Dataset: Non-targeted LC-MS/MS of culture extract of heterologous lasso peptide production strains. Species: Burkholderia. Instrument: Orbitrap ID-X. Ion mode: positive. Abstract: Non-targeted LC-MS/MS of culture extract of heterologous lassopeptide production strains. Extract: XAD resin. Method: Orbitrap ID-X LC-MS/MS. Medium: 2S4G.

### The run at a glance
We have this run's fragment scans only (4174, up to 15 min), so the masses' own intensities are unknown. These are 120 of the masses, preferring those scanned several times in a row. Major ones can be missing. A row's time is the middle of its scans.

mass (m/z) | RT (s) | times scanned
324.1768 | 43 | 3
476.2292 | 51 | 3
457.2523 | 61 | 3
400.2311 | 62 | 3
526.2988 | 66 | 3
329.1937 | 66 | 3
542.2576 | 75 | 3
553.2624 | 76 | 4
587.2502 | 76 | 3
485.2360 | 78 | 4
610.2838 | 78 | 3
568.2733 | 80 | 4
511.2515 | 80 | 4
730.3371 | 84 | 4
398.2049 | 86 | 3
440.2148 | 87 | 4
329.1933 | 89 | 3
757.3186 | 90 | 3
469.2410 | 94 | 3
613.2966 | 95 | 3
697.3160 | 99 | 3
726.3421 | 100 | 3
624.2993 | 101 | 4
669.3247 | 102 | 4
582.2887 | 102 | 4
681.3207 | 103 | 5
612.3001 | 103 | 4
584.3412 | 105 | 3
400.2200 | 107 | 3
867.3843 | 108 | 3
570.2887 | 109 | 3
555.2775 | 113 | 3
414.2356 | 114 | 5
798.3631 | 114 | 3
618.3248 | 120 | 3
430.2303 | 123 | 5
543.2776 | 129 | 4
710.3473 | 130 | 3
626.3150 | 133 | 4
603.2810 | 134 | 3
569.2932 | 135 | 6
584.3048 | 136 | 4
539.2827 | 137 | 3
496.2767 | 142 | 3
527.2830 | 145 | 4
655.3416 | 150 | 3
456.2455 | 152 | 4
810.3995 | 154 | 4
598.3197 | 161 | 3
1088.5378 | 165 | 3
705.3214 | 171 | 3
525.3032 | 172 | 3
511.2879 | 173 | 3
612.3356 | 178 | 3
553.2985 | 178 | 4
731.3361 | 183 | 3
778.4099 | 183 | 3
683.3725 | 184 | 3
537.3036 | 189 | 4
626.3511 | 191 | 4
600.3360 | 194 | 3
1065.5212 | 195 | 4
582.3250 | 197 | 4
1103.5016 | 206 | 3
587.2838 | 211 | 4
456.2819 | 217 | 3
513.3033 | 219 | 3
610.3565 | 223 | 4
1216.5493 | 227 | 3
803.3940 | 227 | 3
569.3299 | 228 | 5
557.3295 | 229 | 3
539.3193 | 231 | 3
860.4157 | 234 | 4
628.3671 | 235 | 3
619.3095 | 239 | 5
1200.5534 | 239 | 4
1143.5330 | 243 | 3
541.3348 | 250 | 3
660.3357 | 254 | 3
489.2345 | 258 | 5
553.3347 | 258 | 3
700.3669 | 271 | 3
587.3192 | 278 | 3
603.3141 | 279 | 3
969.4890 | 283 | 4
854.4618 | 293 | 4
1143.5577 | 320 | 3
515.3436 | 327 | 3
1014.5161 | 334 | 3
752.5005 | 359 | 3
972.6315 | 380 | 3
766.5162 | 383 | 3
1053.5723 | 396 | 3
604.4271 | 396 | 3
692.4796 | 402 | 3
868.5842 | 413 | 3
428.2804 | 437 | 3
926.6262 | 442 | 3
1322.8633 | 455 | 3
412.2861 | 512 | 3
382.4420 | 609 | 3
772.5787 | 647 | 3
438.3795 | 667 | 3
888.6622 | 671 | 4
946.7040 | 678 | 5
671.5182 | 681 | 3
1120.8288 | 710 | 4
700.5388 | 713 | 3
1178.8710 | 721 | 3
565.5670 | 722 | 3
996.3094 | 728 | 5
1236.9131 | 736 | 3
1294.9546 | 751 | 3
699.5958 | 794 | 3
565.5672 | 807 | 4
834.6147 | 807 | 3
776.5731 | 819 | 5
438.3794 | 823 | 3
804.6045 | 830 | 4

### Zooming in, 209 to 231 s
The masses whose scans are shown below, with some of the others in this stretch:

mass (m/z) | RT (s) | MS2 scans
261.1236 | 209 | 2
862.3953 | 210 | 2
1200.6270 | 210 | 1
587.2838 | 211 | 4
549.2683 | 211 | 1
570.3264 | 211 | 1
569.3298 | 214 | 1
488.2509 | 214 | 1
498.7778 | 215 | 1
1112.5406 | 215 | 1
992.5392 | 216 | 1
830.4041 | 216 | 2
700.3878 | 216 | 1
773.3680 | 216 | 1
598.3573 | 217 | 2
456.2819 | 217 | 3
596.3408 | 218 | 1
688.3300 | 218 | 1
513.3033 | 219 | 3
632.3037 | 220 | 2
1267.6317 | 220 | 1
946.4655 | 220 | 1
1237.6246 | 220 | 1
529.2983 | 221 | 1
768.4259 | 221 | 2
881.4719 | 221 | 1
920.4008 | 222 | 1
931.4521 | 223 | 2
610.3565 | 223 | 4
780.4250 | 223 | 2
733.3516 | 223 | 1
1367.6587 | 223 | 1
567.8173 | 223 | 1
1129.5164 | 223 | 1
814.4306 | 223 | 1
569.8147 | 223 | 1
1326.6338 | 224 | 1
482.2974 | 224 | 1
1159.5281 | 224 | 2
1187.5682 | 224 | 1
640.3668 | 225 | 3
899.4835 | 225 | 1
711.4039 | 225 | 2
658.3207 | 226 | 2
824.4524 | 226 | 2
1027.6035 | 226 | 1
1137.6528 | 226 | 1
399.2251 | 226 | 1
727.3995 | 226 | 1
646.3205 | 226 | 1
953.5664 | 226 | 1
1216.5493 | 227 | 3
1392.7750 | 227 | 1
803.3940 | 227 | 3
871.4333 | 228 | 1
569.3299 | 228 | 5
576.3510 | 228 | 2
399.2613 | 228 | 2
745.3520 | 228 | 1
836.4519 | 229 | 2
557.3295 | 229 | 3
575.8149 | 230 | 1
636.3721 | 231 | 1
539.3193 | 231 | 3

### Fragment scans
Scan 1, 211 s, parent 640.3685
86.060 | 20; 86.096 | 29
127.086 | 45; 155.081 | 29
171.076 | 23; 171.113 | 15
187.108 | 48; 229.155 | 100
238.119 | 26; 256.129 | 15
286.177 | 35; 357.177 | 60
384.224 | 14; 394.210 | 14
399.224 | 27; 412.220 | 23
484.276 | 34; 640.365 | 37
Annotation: C29H50N7O9+; most likely C29H49N7O9 as [M+H]+. No structure assigned. This scan alone may not settle the call. (p = 0.75)

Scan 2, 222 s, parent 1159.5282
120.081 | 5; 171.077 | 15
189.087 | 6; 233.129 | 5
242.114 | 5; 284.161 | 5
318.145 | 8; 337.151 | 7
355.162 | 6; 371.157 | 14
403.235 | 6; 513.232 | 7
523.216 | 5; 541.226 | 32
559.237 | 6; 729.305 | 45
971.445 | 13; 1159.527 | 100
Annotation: By mass alone: 171.077 C7H11N2O3+, 120.081 C8H10N+.

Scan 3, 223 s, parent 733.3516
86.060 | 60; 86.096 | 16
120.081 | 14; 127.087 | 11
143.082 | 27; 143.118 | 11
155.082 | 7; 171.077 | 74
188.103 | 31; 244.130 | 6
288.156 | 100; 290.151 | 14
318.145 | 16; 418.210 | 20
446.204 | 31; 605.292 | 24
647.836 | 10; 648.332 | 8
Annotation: By mass alone: 171.077 C7H11N2O3+, 143.082 C6H11N2O2+, 120.081 C8H10N+, 86.096 C5H12N+, 86.060 C4H8NO+.

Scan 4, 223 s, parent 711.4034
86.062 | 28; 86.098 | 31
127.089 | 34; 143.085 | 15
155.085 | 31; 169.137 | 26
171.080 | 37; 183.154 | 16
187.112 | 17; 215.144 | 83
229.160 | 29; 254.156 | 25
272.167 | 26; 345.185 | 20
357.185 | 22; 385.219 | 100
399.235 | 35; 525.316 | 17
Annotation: Not annotated.

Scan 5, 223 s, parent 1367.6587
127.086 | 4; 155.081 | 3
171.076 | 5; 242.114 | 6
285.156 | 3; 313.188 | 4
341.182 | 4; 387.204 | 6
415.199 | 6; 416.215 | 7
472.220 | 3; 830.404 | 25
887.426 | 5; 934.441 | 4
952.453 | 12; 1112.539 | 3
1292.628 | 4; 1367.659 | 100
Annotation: Mass differences fit C2H5NO2 to 1292.628. C58H96N12NaO24+; most likely C29H48N6O12 as [2M+Na]+. No structure assigned. Another ion of the same compound would help confirm this. (p = 0.85)

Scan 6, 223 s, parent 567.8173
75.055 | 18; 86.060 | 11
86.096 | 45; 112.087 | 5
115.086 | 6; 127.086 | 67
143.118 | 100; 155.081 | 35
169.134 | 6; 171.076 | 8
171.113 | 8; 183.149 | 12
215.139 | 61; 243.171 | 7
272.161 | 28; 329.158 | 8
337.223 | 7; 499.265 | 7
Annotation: By mass alone: 171.113 C8H15N2O2+, 143.118 C7H15N2O+, 86.096 C5H12N+, 86.060 C4H8NO+, 75.055 C2H7N2O+.

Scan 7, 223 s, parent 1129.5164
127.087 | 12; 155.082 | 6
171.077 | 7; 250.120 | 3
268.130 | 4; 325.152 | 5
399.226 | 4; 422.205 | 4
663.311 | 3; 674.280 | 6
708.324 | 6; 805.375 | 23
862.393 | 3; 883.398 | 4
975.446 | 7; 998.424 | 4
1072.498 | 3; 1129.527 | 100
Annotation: By mass alone: 171.077 C7H11N2O3+.

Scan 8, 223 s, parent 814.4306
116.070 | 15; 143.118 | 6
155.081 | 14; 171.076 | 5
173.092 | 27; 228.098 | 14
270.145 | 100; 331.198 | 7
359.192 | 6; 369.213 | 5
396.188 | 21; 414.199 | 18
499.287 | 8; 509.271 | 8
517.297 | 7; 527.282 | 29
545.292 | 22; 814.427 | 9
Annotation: By mass alone: 173.092 C7H13N2O3+, 171.076 C7H11N2O3+, 143.118 C7H15N2O+, 116.070 C5H10NO2+.

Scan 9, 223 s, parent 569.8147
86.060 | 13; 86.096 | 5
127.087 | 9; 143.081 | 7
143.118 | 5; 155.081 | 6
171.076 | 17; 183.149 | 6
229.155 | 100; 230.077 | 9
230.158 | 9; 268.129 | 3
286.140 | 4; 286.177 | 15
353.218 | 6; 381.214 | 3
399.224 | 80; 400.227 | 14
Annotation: By mass alone: 171.076 C7H11N2O3+, 143.118 C7H15N2O+, 143.081 C6H11N2O2+, 86.096 C5H12N+, 86.060 C4H8NO+.

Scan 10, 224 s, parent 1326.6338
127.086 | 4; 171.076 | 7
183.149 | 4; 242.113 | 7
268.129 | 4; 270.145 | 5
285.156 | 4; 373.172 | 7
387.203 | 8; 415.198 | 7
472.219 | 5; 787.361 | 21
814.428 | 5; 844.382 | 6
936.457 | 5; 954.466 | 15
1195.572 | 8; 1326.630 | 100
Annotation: By mass alone: 171.076 C7H11N2O3+.

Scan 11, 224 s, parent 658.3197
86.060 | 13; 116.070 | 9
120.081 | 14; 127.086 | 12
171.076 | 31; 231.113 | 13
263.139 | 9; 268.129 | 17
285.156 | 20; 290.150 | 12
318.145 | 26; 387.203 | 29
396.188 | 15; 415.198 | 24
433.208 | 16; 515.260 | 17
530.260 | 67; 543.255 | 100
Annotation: C31H44N7O9+; most likely C31H43N7O9 as [M+H]+. No structure assigned. (p = 0.99) Class: Polypeptides.

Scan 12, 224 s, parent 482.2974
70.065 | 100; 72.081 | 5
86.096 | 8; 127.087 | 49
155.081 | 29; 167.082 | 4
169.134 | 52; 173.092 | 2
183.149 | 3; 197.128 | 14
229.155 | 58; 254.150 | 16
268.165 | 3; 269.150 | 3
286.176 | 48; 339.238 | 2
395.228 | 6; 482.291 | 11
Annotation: C23H40N5O6+; most likely C23H39N5O6 as [M+H]+. No structure assigned. (p = 0.99)

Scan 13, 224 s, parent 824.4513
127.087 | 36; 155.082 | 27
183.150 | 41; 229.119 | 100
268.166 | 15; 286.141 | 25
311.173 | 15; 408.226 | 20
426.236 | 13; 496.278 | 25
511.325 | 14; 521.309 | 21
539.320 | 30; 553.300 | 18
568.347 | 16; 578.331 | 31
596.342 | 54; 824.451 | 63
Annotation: C37H62N9O12+; most likely C37H61N9O12 as [M+H]+. No structure assigned. (p = 0.80)

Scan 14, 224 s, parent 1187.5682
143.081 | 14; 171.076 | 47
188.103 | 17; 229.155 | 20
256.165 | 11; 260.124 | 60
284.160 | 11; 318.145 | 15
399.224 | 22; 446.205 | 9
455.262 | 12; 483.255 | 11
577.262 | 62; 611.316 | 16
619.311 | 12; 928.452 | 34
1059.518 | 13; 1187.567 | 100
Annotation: C52H79N14O18+; most likely C26H39N7O9 as [2M+H]+. No structure assigned. Another ion of the same compound would help confirm this. (p = 0.81)

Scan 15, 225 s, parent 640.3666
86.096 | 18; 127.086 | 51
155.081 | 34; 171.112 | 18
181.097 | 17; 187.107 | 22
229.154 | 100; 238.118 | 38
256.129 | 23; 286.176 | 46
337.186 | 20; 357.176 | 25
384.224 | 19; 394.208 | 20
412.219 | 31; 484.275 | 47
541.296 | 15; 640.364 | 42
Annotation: C29H50N7O9+; most likely C29H49N7O9 as [M+H]+. No structure assigned. This scan alone may not settle the call. (p = 0.82)

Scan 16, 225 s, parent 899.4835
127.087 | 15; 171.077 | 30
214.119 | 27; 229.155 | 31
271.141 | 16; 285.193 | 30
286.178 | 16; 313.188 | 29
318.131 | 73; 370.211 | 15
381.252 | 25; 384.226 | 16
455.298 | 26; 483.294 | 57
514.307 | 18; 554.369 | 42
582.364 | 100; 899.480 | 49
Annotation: By mass alone: 171.077 C7H11N2O3+.

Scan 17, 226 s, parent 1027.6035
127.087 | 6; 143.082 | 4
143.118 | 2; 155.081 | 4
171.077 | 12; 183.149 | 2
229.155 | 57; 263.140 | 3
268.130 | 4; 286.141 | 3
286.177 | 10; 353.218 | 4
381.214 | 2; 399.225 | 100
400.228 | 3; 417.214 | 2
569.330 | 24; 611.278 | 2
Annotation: By mass alone: 171.077 C7H11N2O3+.

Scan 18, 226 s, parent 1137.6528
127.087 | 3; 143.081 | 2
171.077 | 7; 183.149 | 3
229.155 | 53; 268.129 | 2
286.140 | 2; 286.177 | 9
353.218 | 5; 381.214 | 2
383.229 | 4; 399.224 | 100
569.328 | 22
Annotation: C52H89N12O16+; most likely C26H44N6O8 as [2M+H]+. No structure assigned. Another ion of the same compound would help confirm this. (p = 0.88)

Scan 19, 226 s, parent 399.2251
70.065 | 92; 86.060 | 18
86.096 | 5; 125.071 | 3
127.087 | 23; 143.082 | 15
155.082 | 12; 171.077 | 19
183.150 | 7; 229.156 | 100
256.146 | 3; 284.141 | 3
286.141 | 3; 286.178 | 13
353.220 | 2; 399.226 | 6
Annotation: C18H31N4O6+; most likely C18H30N4O6 as [M+H]+. No structure assigned. (p = 0.99)

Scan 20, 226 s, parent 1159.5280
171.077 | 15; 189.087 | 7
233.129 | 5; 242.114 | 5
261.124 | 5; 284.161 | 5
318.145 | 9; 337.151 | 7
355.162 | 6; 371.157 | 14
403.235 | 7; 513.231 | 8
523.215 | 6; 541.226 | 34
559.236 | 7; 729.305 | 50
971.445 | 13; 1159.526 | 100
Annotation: By mass alone: 171.077 C7H11N2O3+.

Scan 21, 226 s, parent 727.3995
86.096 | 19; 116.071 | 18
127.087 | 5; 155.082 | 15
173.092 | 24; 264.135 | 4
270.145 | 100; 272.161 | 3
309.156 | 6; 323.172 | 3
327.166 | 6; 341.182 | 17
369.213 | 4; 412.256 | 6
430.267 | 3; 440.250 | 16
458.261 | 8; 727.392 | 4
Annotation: C32H55N8O11+; most likely C32H54N8O11 as [M+H]+. No structure assigned. This scan alone may not settle the call. (p = 0.86)

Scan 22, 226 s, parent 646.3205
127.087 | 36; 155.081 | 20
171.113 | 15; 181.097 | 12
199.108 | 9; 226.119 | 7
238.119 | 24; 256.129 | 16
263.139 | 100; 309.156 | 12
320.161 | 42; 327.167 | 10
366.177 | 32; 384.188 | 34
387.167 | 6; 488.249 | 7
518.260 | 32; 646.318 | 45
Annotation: C30H44N7O9+; most likely C30H43N7O9 as [M+H]+. No structure assigned. (p = 0.99).
Chance of each structure for C30H43N7O9 [M+H]+: 11% CC(N)C(=O)NCC(=O)N1CCCC1C(=O)NC(C(=O)NCC(=O)N1CCCC1C(=O)NC(Cc1ccccc1)C(=O)O)C(C)O (in silico); 89% not listed

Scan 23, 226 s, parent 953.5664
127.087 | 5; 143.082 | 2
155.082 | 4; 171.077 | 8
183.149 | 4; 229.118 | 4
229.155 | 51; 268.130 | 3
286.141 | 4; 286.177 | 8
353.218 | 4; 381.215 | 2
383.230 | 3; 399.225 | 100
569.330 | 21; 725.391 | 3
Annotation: By mass alone: 171.077 C7H11N2O3+.

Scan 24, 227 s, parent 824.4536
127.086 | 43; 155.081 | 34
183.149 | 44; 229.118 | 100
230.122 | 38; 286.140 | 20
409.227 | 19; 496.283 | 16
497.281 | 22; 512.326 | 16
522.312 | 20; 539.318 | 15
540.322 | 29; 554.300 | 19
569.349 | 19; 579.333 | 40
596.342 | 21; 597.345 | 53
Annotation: C37H62N9O12+; most likely C37H61N9O12 as [M+H]+. No structure assigned. This scan alone may not settle the call. (p = 0.75)

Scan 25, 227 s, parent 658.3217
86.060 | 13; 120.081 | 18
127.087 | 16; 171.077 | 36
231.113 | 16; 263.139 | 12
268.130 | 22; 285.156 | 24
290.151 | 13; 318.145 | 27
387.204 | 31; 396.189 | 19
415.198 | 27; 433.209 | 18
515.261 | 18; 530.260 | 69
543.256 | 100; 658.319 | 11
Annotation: C31H44N7O9+; most likely C31H43N7O9 as [M+H]+. No structure assigned. (p = 0.99) Class: Polypeptides.

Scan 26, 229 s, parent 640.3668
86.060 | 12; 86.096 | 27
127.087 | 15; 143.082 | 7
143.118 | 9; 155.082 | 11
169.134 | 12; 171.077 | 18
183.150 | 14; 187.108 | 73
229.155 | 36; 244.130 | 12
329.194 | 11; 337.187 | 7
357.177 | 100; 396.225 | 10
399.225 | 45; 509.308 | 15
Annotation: C29H50N7O9+; most likely C29H49N7O9 as [M+H]+. No structure assigned. This scan alone may not settle the call. (p = 0.87)

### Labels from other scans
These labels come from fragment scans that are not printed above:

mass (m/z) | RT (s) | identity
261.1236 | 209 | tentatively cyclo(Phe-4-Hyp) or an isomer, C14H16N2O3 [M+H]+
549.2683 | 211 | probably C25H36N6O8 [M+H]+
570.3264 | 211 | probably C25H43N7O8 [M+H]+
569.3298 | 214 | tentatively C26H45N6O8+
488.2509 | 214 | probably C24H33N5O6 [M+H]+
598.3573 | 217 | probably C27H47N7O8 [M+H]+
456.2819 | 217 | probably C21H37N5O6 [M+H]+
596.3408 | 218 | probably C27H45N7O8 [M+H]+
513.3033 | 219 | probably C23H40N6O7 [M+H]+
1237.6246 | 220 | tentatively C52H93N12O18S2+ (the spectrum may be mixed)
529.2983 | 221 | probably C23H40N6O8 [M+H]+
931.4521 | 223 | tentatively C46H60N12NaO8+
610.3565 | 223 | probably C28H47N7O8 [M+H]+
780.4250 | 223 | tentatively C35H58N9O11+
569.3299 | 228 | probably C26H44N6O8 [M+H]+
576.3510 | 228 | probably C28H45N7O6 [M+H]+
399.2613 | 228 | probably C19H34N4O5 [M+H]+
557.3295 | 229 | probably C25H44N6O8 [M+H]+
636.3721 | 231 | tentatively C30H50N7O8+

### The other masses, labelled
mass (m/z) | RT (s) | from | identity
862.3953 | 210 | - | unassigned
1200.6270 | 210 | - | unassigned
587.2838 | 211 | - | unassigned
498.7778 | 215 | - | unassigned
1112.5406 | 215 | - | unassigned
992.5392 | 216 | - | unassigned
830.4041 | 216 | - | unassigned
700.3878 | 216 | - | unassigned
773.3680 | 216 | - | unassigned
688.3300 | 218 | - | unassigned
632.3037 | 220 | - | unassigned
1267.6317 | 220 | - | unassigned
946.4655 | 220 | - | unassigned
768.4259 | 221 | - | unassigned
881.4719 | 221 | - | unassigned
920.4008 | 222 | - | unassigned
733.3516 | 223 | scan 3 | unassigned
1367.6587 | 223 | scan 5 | probably C29H48N6O12 [2M+Na]+
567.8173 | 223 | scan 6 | unassigned
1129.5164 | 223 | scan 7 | unassigned
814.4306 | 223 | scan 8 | unassigned
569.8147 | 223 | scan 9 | unassigned
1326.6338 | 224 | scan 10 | unassigned
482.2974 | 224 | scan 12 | probably C23H39N5O6 [M+H]+
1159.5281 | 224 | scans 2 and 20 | unassigned
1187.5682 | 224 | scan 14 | probably C26H39N7O9 [2M+H]+
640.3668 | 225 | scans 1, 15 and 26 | probably C29H49N7O9 [M+H]+
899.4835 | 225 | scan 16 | unassigned
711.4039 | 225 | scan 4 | unassigned
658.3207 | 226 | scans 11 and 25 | probably C31H43N7O9 [M+H]+
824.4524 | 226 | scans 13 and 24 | probably C37H61N9O12 [M+H]+
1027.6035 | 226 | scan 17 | unassigned
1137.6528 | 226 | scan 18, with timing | probably [2M+H]+ of the molecule that gives 569.3299 (C26H44N6O8)
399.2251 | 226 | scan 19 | probably C18H30N4O6 [M+H]+
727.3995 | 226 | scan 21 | probably C32H54N8O11 [M+H]+
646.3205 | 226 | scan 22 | probably C30H43N7O9 [M+H]+
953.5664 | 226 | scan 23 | unassigned
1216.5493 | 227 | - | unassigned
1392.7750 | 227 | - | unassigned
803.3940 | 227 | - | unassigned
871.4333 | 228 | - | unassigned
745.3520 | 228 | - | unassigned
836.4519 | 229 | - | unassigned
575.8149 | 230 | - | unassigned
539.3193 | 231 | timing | probably [M+H-H2O]+ of the molecule that gives 557.3295 (C25H44N6O8)

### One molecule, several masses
- At 228 s, 2 masses probably come from one molecule, C26H44N6O8: 569.3299 [M+H]+ and 1137.6528 [2M+H]+.
- At 229 s, 2 masses probably come from one molecule, C25H44N6O8: 557.3295 [M+H]+ and 539.3193 [M+H-H2O]+.